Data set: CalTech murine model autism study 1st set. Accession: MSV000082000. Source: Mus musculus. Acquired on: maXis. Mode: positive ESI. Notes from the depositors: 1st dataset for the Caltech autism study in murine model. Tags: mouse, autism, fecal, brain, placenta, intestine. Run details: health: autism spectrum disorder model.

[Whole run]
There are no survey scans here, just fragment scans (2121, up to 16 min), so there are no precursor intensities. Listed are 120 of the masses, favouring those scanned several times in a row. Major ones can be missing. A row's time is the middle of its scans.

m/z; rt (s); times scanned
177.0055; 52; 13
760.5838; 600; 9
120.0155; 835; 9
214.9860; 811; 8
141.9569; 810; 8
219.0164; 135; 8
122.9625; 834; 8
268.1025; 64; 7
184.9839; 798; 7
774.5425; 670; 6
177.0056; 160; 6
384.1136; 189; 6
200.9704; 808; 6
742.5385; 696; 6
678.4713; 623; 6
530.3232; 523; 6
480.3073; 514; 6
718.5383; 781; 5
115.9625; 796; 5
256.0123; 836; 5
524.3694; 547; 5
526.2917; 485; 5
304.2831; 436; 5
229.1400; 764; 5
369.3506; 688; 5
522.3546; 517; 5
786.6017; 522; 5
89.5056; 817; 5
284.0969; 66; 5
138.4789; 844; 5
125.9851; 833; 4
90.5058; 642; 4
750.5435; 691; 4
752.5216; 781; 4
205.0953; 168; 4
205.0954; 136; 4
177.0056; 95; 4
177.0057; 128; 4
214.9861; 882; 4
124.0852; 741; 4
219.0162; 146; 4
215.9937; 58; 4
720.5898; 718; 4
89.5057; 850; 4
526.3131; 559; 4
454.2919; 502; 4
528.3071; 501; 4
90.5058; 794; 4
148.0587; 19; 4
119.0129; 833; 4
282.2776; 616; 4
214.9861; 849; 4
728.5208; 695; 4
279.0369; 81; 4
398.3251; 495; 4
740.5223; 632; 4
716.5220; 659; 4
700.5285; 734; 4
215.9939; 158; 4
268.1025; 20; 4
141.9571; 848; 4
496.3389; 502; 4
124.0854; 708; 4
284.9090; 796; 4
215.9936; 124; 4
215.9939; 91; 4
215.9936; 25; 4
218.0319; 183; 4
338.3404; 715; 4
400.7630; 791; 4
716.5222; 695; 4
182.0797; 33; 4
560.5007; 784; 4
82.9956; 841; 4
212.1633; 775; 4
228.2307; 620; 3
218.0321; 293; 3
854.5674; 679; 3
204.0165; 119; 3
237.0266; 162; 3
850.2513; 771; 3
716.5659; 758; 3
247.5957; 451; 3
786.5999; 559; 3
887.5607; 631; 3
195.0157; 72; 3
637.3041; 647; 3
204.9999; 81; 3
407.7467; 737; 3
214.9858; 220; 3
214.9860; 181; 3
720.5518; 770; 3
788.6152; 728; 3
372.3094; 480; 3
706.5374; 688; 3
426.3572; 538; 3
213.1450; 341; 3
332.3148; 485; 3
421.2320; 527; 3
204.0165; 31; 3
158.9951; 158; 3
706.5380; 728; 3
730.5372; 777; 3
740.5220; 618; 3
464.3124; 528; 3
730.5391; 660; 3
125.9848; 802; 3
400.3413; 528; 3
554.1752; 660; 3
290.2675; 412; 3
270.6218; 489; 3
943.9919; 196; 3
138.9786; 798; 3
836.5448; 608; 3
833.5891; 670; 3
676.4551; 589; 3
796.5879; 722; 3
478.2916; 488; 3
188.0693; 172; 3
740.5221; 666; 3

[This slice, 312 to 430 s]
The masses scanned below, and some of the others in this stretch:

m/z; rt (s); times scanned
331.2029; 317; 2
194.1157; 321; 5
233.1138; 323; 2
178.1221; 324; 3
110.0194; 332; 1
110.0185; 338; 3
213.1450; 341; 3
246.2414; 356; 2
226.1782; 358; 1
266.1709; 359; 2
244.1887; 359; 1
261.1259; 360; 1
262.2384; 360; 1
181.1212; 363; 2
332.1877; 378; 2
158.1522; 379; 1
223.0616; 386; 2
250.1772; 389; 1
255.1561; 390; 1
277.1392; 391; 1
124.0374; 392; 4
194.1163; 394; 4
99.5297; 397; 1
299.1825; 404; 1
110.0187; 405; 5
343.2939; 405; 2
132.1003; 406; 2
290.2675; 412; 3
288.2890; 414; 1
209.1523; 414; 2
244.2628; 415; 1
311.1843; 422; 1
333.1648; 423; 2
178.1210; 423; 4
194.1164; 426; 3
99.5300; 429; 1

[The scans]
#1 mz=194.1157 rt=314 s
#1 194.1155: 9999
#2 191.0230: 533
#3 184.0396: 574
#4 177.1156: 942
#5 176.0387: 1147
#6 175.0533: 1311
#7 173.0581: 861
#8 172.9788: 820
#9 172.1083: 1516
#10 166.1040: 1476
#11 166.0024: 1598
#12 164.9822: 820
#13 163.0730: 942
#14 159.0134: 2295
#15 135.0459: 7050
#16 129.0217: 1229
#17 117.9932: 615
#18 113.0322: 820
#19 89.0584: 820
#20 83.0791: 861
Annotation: Ion formula probably C11H16NO2+. This scan alone may not settle the call. Some main peaks are unassigned, so the spectrum may be mixed.

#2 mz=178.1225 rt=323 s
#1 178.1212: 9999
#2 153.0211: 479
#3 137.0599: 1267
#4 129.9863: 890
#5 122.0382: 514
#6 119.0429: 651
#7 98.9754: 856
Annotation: Ion formula probably C11H16NO+.

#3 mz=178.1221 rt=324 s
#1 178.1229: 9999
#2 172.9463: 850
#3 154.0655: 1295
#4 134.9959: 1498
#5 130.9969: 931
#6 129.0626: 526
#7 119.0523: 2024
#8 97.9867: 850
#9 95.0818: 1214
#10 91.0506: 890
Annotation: Ion formula probably C11H16NO+.

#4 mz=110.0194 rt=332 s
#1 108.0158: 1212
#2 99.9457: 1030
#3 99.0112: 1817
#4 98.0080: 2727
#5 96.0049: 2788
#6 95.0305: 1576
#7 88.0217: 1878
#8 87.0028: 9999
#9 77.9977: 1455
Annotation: Likely inorganic or metal-containing ion.

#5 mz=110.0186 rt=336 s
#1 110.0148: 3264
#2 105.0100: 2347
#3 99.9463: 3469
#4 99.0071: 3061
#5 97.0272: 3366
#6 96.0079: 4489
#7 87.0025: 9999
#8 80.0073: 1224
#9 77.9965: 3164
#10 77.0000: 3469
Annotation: Likely inorganic or metal-containing ion. This scan alone may not settle the call.

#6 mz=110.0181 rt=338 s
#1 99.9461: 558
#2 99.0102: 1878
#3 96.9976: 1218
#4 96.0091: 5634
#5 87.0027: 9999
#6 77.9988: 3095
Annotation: Likely inorganic or metal-containing ion.

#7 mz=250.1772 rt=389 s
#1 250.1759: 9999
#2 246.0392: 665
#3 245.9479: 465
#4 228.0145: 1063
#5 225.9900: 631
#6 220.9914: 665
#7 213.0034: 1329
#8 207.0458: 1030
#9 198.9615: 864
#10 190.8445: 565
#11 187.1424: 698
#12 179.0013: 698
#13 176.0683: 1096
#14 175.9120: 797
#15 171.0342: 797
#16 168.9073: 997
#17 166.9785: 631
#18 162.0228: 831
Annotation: Ion formula probably C13H25NNaO2+. This ion alone may not settle the call.

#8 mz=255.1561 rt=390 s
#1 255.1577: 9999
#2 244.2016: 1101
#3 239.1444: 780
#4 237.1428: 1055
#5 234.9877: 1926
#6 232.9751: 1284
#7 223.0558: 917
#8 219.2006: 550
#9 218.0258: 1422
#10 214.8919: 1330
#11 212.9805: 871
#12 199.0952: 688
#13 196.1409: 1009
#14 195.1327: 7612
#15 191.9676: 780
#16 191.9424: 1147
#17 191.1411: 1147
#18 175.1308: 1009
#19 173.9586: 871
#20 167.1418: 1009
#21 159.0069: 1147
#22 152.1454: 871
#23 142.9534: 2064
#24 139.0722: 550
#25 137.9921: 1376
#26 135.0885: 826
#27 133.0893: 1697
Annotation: Ion formula probably C12H24NaO4+. Some main peaks are unassigned, so the spectrum may be mixed.

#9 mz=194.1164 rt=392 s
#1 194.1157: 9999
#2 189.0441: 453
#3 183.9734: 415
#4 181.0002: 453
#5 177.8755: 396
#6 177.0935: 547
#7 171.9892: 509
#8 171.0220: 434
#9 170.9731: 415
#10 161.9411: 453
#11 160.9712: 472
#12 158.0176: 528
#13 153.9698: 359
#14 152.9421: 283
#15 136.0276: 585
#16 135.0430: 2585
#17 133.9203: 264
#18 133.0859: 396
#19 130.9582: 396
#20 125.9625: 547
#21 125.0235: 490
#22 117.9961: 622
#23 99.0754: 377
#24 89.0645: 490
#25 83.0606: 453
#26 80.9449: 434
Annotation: Ion formula probably C11H16NO2+.

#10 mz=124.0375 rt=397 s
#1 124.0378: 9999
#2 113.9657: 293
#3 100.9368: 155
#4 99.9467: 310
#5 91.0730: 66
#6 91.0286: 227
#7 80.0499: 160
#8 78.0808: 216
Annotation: No formula scored well. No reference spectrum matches.

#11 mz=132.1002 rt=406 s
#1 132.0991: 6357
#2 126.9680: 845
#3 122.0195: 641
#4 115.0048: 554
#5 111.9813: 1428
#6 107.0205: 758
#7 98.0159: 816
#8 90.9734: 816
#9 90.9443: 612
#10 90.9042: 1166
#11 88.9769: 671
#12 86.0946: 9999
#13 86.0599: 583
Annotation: Mass differences fit CH2O2 to 86.0946. No formula scored well. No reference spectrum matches.

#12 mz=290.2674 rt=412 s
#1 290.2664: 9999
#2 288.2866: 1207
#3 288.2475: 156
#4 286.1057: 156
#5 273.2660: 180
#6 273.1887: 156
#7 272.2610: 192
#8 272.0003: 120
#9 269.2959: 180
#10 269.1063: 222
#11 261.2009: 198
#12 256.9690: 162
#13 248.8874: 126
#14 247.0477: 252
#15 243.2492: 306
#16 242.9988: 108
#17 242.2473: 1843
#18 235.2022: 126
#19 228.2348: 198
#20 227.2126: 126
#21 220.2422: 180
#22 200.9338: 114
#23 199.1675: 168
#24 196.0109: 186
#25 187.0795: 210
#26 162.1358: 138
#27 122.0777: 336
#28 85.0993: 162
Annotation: Ion formula probably C16H36NO3+. This scan alone may not settle the call.

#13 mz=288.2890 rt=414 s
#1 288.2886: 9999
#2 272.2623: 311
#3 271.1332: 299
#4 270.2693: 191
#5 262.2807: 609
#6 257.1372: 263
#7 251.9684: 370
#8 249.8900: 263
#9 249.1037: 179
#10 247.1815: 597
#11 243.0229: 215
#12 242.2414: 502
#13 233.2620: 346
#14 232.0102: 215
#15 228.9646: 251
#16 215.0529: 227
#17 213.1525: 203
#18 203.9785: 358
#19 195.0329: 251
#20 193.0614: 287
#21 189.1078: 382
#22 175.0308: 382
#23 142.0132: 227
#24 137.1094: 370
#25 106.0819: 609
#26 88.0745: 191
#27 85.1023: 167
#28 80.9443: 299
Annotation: Ion formula probably C17H38NO2+.

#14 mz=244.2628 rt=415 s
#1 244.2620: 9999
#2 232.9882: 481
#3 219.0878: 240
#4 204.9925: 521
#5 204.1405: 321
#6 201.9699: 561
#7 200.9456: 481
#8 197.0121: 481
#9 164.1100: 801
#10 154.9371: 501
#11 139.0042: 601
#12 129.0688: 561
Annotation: Ion formula probably C15H34NO+.

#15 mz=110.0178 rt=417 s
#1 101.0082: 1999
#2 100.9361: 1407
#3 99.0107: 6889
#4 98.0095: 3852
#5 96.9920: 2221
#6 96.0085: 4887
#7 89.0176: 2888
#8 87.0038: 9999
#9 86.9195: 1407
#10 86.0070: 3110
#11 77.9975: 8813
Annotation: Likely magnesium adduct ion: MgC2H7O2Na+.

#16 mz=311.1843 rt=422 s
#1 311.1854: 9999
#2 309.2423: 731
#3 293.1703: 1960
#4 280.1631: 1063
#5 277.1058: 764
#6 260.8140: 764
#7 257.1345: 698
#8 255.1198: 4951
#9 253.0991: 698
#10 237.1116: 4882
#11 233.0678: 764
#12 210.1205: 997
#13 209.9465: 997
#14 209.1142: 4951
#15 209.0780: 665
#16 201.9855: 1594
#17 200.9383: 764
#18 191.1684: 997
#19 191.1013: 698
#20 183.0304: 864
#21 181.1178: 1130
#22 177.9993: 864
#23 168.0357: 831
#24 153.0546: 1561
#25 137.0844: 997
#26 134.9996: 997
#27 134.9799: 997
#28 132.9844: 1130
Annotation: Ion formula probably C17H27O5+.

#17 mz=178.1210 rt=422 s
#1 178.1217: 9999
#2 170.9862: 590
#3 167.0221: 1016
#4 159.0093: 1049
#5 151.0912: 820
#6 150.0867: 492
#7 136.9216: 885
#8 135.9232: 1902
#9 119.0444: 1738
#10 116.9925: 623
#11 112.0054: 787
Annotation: Ion formula C11H16NO+; adduct and structure open. This scan alone may not settle the call.

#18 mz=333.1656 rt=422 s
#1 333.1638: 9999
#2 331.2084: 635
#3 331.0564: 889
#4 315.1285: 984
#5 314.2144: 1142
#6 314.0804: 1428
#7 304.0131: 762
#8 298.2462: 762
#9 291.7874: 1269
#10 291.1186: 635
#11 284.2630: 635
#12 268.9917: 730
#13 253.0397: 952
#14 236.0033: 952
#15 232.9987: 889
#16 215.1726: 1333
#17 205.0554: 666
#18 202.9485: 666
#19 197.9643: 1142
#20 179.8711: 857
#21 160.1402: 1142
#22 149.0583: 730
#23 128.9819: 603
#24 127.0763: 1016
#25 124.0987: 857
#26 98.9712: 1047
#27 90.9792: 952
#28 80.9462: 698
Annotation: Ion formula probably C17H26NaO5+. This ion alone may not settle the call.

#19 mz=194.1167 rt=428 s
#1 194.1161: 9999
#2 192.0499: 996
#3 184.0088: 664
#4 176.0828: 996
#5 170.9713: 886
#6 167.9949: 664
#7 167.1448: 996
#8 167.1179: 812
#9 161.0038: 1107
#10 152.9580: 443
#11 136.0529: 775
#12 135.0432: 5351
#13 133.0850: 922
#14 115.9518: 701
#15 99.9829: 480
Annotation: Ion formula probably C11H16NO2+.

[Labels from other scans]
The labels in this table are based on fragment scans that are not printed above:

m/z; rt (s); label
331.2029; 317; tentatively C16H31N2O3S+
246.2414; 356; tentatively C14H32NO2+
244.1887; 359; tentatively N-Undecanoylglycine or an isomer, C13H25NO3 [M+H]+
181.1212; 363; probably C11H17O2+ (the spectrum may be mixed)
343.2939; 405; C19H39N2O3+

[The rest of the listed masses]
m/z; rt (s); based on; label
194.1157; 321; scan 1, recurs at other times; tentatively C11H16NO2+ (the spectrum may be mixed) (perhaps background, or a peak's tail)
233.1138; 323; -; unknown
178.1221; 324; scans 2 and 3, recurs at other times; tentatively C11H16NO+ (perhaps background, or a peak's tail)
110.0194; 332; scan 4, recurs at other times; probably an inorganic or metal-containing ion (perhaps background, or a peak's tail)
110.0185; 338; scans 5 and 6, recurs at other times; probably an inorganic or metal-containing ion (perhaps background, or a peak's tail)
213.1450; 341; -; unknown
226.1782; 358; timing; probably [M+H-H2O]+ of the molecule that gives 244.1887 (tentatively N-Undecanoylglycine or an isomer)
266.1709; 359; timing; probably [M+Na]+ of the molecule that gives 244.1887 (tentatively N-Undecanoylglycine or an isomer)
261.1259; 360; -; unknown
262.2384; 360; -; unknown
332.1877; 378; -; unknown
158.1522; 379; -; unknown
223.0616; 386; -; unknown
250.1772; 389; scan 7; tentatively C13H25NNaO2+
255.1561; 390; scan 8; tentatively C12H24NaO4+ (the spectrum may be mixed)
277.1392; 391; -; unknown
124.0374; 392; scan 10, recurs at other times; unknown (perhaps background, or a peak's tail)
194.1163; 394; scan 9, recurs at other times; tentatively C11H16NO2+ (perhaps background, or a peak's tail)
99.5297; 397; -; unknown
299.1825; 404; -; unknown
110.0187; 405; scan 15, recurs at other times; probably a magnesium adduct ion (perhaps background, or a peak's tail)
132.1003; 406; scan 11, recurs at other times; unknown (perhaps background, or a peak's tail)
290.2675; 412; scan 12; tentatively C16H36NO3+
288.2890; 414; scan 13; tentatively C17H38NO2+
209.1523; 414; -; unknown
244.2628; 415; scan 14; tentatively C15H34NO+
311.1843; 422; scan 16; tentatively C17H27O5+
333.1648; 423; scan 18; tentatively C17H26NaO5+
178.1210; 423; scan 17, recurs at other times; probably C11H16NO+ (perhaps background, or a peak's tail)
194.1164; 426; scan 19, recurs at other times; tentatively C11H16NO2+ (perhaps background, or a peak's tail)
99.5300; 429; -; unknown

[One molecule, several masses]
- At 359 s, 3 masses probably come from one molecule, tentatively N-Undecanoylglycine or an isomer (C13H25NO3): 244.1887 [M+H]+, 266.1709 [M+Na]+ and 226.1782 [M+H-H2O]+.